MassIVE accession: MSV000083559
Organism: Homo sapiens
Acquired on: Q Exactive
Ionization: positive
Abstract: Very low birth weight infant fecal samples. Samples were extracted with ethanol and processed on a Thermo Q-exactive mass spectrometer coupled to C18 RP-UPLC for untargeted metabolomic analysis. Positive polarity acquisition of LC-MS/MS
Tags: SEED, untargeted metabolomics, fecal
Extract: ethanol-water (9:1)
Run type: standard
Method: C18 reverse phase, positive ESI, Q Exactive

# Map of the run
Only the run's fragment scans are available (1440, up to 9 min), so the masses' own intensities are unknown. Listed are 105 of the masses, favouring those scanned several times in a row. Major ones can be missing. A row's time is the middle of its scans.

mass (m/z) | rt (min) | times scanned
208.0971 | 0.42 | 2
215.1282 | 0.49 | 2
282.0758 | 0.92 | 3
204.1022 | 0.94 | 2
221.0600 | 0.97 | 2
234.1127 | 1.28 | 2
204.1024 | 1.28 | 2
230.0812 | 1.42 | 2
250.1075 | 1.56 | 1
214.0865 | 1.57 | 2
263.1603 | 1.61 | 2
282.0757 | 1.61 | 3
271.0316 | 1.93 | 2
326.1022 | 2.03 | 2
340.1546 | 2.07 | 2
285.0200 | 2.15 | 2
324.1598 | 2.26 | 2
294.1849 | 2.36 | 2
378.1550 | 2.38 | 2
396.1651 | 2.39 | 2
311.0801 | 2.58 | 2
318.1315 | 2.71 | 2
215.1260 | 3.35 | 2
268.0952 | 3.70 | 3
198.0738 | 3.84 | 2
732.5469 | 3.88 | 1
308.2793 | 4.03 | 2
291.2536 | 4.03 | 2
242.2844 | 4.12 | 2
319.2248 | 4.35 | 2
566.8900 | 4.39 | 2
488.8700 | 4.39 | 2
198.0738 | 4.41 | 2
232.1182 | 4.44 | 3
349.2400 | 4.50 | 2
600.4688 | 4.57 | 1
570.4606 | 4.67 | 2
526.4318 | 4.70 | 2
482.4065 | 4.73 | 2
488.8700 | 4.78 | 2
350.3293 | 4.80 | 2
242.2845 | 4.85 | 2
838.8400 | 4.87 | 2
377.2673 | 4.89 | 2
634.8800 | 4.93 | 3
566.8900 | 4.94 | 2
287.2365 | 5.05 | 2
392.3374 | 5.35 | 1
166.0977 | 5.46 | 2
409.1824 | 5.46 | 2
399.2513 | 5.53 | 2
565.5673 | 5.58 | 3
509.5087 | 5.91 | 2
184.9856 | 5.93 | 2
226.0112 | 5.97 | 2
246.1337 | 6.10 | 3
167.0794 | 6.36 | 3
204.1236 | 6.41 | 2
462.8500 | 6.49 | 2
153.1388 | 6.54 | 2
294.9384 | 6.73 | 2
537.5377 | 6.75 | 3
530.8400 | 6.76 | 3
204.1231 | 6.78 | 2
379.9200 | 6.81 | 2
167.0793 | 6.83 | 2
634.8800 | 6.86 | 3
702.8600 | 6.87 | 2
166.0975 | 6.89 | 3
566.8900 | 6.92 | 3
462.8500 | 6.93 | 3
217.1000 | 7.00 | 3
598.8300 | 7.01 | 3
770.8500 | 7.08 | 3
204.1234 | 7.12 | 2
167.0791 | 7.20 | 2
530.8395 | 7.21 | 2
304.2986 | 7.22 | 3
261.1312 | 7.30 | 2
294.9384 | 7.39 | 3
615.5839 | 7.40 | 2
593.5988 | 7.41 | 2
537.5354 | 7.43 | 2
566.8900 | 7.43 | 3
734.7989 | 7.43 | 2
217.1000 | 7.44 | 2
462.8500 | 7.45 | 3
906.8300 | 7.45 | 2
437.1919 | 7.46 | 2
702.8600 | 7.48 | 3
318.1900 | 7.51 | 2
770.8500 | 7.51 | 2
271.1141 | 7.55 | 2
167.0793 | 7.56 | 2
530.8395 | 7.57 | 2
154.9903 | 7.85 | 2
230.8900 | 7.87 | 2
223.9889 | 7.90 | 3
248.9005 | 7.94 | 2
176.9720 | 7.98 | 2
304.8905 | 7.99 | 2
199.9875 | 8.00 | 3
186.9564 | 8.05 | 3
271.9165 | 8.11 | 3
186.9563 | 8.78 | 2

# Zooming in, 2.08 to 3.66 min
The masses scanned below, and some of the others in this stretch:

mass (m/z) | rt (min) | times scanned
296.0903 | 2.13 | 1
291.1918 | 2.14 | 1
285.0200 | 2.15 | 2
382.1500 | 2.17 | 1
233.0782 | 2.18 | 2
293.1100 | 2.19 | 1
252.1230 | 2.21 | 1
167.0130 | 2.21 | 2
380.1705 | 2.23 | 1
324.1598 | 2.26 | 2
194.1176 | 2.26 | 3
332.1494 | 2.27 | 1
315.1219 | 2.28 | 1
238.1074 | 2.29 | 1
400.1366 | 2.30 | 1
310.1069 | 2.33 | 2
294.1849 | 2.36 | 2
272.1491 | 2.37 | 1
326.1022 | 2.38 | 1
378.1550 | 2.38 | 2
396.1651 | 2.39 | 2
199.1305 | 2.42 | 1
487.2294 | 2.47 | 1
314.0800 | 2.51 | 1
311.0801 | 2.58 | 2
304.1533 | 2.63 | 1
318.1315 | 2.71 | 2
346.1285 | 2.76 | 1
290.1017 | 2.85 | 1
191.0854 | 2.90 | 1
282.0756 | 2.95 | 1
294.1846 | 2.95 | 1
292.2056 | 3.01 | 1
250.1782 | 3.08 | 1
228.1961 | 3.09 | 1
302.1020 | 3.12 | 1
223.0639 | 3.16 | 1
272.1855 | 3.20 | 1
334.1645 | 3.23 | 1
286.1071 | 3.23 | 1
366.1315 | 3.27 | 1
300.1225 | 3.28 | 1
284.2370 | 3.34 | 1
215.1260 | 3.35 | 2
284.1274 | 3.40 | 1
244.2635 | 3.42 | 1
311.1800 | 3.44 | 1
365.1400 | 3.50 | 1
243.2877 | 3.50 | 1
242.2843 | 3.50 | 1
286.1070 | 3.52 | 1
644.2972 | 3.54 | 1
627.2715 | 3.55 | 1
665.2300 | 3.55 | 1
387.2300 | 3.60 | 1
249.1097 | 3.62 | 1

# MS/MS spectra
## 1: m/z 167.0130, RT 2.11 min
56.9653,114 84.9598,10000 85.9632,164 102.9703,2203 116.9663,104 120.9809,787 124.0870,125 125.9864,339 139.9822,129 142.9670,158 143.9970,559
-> Likely inorganic or metal-containing ion.

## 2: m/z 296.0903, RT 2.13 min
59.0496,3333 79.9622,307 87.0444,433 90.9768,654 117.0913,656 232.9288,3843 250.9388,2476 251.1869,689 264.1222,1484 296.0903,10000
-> Small ions: 87.0444 C4H7O2+, 59.0496 C3H7O+.

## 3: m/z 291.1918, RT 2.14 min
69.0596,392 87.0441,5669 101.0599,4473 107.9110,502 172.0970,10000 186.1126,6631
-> Candidate ion formulas, none certain: C13H27N2O5+ 0.58. Top candidate: [M+H]+ of C13H26N2O5. If C13H27N2O5+: fragment formulas: 186.1126 C9H16NO3+, 172.0970 C8H14NO3+, 101.0599 C5H9O2+, 87.0441 C4H7O2+.

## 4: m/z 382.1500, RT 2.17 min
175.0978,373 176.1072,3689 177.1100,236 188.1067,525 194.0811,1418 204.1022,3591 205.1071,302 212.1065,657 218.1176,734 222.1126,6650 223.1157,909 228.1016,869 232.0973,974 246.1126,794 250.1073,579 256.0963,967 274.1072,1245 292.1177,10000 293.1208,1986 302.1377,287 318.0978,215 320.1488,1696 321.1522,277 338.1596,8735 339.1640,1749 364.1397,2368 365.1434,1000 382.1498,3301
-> C18H24NO8+; most likely C18H23NO8 as [M+H]+. No structure assigned.
Peak formulas, by exact mass: 176.1072 C11H14NO+; 188.1067 C12H14NO+; 194.0811 C10H12NO3+; 204.1022 C12H14NO2+; 212.1065 C14H14NO+; 218.1176 C13H16NO2+; 222.1126 C12H16NO3+; 228.1016 C14H14NO2+; 232.0973 C13H14NO3+; 246.1126 C14H16NO3+; 250.1073 C13H16NO4+; 256.0963 C15H14NO3+; 274.1072 C15H16NO4+; 292.1177 C15H18NO5+; 320.1488 C17H22NO5+; 338.1596 C17H24NO6+; 364.1397 C18H22NO7+; 382.1498 C18H24NO8+ (precursor)

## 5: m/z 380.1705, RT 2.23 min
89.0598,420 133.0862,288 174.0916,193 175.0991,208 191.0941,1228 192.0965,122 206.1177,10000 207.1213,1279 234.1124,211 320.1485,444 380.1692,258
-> C19H26NO7+; most likely C19H25NO7 as [M+H]+. No structure assigned.
Peak formulas, by exact mass: 89.0598 C4H9O2+; 191.0941 C11H13NO2+•; 206.1177 C12H16NO2+; 320.1485 C17H22NO5+; 380.1692 C19H26NO7+ (precursor)

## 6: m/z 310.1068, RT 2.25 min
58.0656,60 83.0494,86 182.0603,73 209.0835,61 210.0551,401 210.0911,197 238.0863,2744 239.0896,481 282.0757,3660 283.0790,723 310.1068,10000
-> Best ion formula, uncertain: C18H16NO4+.
Peak formulas, by exact mass: 210.0551 C13H8NO2+; 210.0911 C14H12NO+; 238.0863 C15H12NO2+; 282.0757 C16H12NO4+; 310.1068 C18H16NO4+ (precursor)

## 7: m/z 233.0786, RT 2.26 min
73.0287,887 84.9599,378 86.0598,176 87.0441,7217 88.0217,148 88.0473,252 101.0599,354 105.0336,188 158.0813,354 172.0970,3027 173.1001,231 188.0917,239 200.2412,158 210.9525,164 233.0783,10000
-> [M+Na]+ of C11H14O4; best candidate, uncertain: 2-(2-Hydroxyethoxy)ethyl benzoate, O=C(OCCOCCO)c1ccccc1. Likely class: Benzene and substituted derivatives. This ion alone may not settle the call.
Peak formulas, by exact mass: 73.0287 C3H5O2+; 87.0441 C4H7O2+; 101.0599 C5H9O2+; 233.0783 C11H14NaO4+ (precursor)

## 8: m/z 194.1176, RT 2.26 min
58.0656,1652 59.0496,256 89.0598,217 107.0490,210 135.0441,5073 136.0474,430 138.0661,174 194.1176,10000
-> Tentatively (4-carboxyphenyl)methyl-trimethylazanium, C[N+](C)(C)Cc1ccc(C(=O)O)cc1 or a related isomer (C11H16NO2, [M]+).
Peak formulas, by exact mass: 58.0656 C3H8N+; 59.0496 C3H7O+; 107.0490 C7H7O+; 135.0441 C8H7O2+; 194.1176 C11H16NO2+ (precursor)
Candidates for C11H16NO2 [M]+, with the chance of each: (4-carboxyphenyl)methyl-trimethylazanium, C[N+](C)(C)Cc1ccc(C(=O)O)cc1 (0.20); (3-carboxyphenyl)methyl-trimethylazanium, C[N+](C)(C)Cc1cccc(C(=O)O)c1 (0.06); none of these (0.74)

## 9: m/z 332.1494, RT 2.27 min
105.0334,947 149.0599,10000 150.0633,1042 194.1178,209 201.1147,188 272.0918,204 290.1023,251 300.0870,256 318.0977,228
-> [M+NH4]+ of C18H18O5; best candidate, uncertain: Diethylene glycol dibenzoate, O=C(OCCOCCOC(=O)c1ccccc1)c1ccccc1. Likely class: Benzene and substituted derivatives.
Peak formulas, by exact mass: 105.0334 C7H5O+; 149.0599 C9H9O2+
Candidates for C18H18O5 [M+NH4]+, with the chance of each: Diethylene glycol dibenzoate, O=C(OCCOCCOC(=O)c1ccccc1)c1ccccc1 (0.70); none of these (0.30)

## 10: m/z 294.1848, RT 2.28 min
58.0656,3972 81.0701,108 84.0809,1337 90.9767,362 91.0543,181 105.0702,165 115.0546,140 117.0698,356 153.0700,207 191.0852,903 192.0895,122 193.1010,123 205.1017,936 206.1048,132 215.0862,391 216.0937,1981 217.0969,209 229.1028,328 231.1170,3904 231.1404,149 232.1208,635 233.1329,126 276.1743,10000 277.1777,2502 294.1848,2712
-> Likely E-10-Hydroxyamitriptyline, CN(C)CCC=C1c2ccccc2CC(O)c2ccccc21 (C20H23NO, [M+H]+). Likely class: Dibenzocycloheptenes.
Peak formulas, by exact mass: 58.0656 C3H8N+ dimethyliminium; 84.0809 C5H10N+; 191.0852 C15H11+; 205.1017 C16H13+; 216.0937 C17H12+•; 231.1170 C18H15+; 276.1743 C20H22N+; 294.1848 C20H24NO+ (precursor)
Candidates for C20H23NO [M+H]+, with the chance of each: E-10-Hydroxyamitriptyline, CN(C)CCC=C1c2ccccc2CC(O)c2ccccc21 (0.73); CN(C)CCCC1(O)c2ccccc2C=Cc2ccccc21 (0.05); none of these (0.22)

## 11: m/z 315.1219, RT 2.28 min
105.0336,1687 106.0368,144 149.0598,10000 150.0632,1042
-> Likely Diethylene glycol dibenzoate, O=C(OCCOCCOC(=O)c1ccccc1)c1ccccc1 (C18H18O5, [M+H]+).
Peak formulas, by exact mass: 105.0336 C7H5O+ benzoyl; 149.0598 C9H9O2+ (piece *CCOC(=O)c1ccccc1)
Candidates for C18H18O5 [M+H]+, with the chance of each: Diethylene glycol dibenzoate, O=C(OCCOCCOC(=O)c1ccccc1)c1ccccc1 (0.84); none of these (0.16)

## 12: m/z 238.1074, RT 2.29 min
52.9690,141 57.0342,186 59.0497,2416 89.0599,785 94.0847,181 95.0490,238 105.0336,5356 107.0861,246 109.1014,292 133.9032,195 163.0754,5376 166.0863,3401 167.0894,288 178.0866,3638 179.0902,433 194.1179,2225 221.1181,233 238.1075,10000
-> C12H16NO4+; most likely C12H15NO4 as [M+H]+. No structure assigned.
Peak formulas, by exact mass: 59.0497 C3H7O+; 89.0599 C4H9O2+; 95.0490 C6H7O+; 105.0336 C7H5O+; 107.0861 C8H11+; 109.1014 C8H13+; 163.0754 C10H11O2+; 166.0863 C9H12NO2+; 178.0866 C10H12NO2+; 194.1179 C11H16NO2+; 238.1075 C12H16NO4+ (precursor)

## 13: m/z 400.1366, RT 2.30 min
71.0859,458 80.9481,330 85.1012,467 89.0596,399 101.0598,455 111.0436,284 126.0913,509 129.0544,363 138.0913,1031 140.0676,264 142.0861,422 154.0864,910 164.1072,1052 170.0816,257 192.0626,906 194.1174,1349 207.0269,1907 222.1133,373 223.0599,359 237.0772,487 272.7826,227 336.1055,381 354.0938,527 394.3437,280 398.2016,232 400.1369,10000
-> Best ion formula, uncertain: C19H23NNaO7+. This ion alone may not settle the call.
Peak formulas, by exact mass: 71.0859 C5H11+; 85.1012 C6H13+; 89.0596 C4H9O2+; 101.0598 C5H9O2+; 111.0436 C6H7O2+; 126.0913 C7H12NO+; 129.0544 C6H9O3+; 138.0913 C8H12NO+; 140.0676 C5H11NNaO2+; 142.0861 C7H12NO2+; 154.0864 C8H12NO2+; 164.1072 C10H14NO+; 170.0816 C8H12NO3+; 192.0626 C8H11NNaO3+; 194.1174 C11H16NO2+; 207.0269 C8H8NaO5+; 222.1133 C12H16NO3+; 223.0599 C11H11O5+; 237.0772 C12H13O5+; 336.1055 C14H19NNaO7+; 354.0938 C17H17NNaO6+; 400.1369 C19H23NNaO7+ (precursor)

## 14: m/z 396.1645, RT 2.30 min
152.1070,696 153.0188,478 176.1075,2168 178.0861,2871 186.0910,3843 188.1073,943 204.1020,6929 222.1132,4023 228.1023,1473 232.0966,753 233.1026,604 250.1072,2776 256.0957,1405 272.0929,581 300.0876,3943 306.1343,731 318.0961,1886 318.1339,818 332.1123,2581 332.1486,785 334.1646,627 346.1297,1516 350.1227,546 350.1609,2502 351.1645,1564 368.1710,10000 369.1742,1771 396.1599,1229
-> C19H26NO8+; most likely C19H25NO8 as [M+H]+. No structure assigned.
Peak formulas, by exact mass: 152.1070 C9H14NO+; 153.0188 C7H5O4+; 176.1075 C11H14NO+; 178.0861 C10H12NO2+; 186.0910 C12H12NO+; 188.1073 C12H14NO+; 204.1020 C12H14NO2+; 222.1132 C12H16NO3+; 228.1023 C14H14NO2+; 232.0966 C13H14NO3+; 233.1026 C10H17O6+; 250.1072 C13H16NO4+; 256.0957 C12H16O6+•; 300.0876 C16H14NO5+; 306.1343 C16H20NO5+; 318.0961 C16H16NO6+; 318.1339 C17H20NO5+; 332.1123 C17H18NO6+; 332.1486 C18H22NO5+; 334.1646 C18H24NO5+; 346.1297 C18H20NO6+; 350.1227 C17H20NO7+; 350.1609 C18H24NO6+; 368.1710 C18H26NO7+

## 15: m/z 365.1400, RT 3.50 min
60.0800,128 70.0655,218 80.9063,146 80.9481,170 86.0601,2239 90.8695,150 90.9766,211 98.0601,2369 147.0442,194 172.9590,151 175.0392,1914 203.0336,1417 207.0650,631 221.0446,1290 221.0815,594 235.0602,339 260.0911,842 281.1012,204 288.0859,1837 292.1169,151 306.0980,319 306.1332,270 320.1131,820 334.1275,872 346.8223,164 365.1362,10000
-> Small ions: 86.0601 C4H8NO+, 70.0655 C4H8N+, 60.0800 C3H10N+.

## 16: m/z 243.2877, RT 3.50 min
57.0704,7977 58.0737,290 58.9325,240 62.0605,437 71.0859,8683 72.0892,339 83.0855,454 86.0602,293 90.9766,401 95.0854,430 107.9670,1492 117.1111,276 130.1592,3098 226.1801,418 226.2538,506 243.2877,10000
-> Composition C16H36N+; not identified further. Likely class: Organonitrogen compounds. What was isolated is the M+1 isotope of that ion.

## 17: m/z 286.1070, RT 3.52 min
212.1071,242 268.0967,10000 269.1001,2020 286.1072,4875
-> Likely Coumarin 343, O=C(O)c1cc2cc3c4c(c2oc1=O)CCCN4CCC3 (C16H15NO4, [M+H]+). Likely class: Coumarins and derivatives.
Peak formulas, by exact mass: 268.0967 C16H14NO3+; 286.1072 C16H16NO4+ (precursor)
Candidates for C16H15NO4 [M+H]+, with the chance of each: Coumarin 343, O=C(O)c1cc2cc3c4c(c2oc1=O)CCCN4CCC3 (0.82); none of these (0.18)

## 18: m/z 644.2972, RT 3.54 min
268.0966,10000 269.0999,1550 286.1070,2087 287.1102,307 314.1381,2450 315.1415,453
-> Likely Coumarin 314, CCOC(=O)c1cc2cc3c4c(c2oc1=O)CCCN4CCC3 (C18H19NO4, [2M+NH4]+). Likely class: Coumarins and derivatives. This ion alone may not settle the call.
Peak formulas, by exact mass: 268.0966 C16H14NO3+ (piece *C(=O)c1cc2cc3c4c(c2oc1=O)CCCN4CCC3); 286.1070 C16H16NO4+ (piece *OC(=O)c1cc2cc3c4c(c2oc1=O)CCCN4CCC3); 314.1381 C18H20NO4+

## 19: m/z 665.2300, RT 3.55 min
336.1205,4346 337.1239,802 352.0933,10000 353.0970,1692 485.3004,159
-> Comes out with scan 18, and together they fit one molecule, C18H19NO4, as [2M+NH4]+ there and [2M+K]+ here. Without that clue: Candidate ion formulas, none certain: C28H41O18+ 0.35.

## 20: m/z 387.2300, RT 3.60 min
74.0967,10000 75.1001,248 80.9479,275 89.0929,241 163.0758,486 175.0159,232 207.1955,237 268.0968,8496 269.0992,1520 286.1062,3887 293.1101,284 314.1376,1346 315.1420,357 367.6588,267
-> C22H31N2O4+; most likely C22H30N2O4 as [M+H]+. No structure assigned.
Peak formulas, by exact mass: 74.0967 C4H12N+; 163.0758 C10H11O2+; 286.1062 C16H16NO4+; 314.1376 C18H20NO4+

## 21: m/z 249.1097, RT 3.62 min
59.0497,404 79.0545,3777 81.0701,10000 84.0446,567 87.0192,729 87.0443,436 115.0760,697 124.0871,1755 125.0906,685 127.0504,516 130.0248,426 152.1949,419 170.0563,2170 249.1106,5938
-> Best ion formula, uncertain: C12H18NaO4+.
Peak formulas, by exact mass: 59.0497 C3H7O+; 79.0545 C6H7+; 81.0701 C6H9+; 87.0443 C4H7O2+; 115.0760 C6H11O2+; 170.0563 C8H10O4+•; 249.1106 C12H18NaO4+ (precursor)
Candidates for C12H18O4 [M+Na]+, with the chance of each: 2,9-dioxabicyclo[8.2.2]tetradecane-3,8-dione, O=C1CCCCC(=O)OC2CCC(CC2)O1 (0.05); 6-hex-5-ynoxy-6-oxohexanoic acid, C#CCCCCOC(=O)CCCCC(=O)O (0.05); none of these (0.90)

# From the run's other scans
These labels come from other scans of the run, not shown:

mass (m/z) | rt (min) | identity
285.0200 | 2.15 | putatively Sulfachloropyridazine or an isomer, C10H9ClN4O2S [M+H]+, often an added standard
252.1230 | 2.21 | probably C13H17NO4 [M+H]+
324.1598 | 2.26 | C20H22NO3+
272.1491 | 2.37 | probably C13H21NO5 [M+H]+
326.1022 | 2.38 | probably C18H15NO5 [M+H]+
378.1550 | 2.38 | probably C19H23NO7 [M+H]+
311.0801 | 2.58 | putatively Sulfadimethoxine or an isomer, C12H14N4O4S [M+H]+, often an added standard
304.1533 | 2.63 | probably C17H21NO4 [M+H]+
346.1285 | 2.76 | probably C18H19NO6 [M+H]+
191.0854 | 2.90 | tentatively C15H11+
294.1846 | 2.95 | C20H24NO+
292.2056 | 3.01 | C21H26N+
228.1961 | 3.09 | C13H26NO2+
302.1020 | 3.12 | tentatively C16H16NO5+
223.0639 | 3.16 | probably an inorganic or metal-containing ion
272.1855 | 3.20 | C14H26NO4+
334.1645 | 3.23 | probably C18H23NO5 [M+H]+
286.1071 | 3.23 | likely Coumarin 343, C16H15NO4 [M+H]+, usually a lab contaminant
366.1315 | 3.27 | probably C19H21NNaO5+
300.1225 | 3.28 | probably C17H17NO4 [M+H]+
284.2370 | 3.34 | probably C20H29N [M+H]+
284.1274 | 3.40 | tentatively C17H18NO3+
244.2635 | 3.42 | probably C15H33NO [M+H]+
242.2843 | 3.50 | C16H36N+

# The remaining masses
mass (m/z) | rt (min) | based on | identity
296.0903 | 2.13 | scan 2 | unknown
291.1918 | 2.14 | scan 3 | unknown
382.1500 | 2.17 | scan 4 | probably C18H23NO8 [M+H]+
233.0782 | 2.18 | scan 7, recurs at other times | tentatively 2-(2-Hydroxyethoxy)ethyl benzoate, C11H14O4 [M+Na]+, usually a lab contaminant (perhaps background, or a peak's tail)
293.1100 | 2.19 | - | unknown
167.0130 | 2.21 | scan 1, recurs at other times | probably an inorganic or metal-containing ion (perhaps background, or a peak's tail)
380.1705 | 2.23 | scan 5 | probably C19H25NO7 [M+H]+
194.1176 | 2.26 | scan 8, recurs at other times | tentatively (4-carboxyphenyl)methyl-trimethylazanium or an isomer, C11H16NO2 [M]+, usually a lab contaminant (perhaps background, or a peak's tail)
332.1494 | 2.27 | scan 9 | tentatively Diethylene glycol dibenzoate, C18H18O5 [M+NH4]+, usually a lab contaminant
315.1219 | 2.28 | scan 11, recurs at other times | likely Diethylene glycol dibenzoate, C18H18O5 [M+H]+, usually a lab contaminant (perhaps background, or a peak's tail)
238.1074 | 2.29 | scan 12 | probably C12H15NO4 [M+H]+
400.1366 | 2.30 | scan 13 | tentatively C19H23NNaO7+
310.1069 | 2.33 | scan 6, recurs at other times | tentatively C18H16NO4+ (perhaps background, or a peak's tail)
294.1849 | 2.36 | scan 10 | likely E-10-Hydroxyamitriptyline, C20H23NO [M+H]+
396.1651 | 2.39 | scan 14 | probably C19H25NO8 [M+H]+
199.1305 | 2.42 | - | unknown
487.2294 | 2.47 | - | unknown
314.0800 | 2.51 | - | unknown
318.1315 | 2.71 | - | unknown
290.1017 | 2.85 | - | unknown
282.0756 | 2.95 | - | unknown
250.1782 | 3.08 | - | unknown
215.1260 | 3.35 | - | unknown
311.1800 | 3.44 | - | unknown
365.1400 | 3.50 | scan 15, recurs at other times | unknown (perhaps background, or a peak's tail)
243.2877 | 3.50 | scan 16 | perhaps an isotope peak of C16H36N+
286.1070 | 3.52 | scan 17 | likely Coumarin 343, C16H15NO4 [M+H]+, usually a lab contaminant
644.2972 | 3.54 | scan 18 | likely Coumarin 314, C18H19NO4 [2M+NH4]+, usually a lab contaminant
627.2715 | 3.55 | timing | probably [2M+H]+ of the molecule that gives 644.2972 (likely Coumarin 314), usually a lab contaminant
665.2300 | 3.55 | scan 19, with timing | probably [2M+K]+ of the molecule that gives 644.2972 (likely Coumarin 314), usually a lab contaminant
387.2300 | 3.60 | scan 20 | probably C22H30N2O4 [M+H]+
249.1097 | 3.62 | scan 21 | tentatively C12H18NaO4+

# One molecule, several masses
- At 3.54 min, 3 masses probably come from one molecule, likely Coumarin 314 (C18H19NO4), usually a lab contaminant: 644.2972 [2M+NH4]+, 627.2715 [2M+H]+ and 665.2300 [2M+K]+.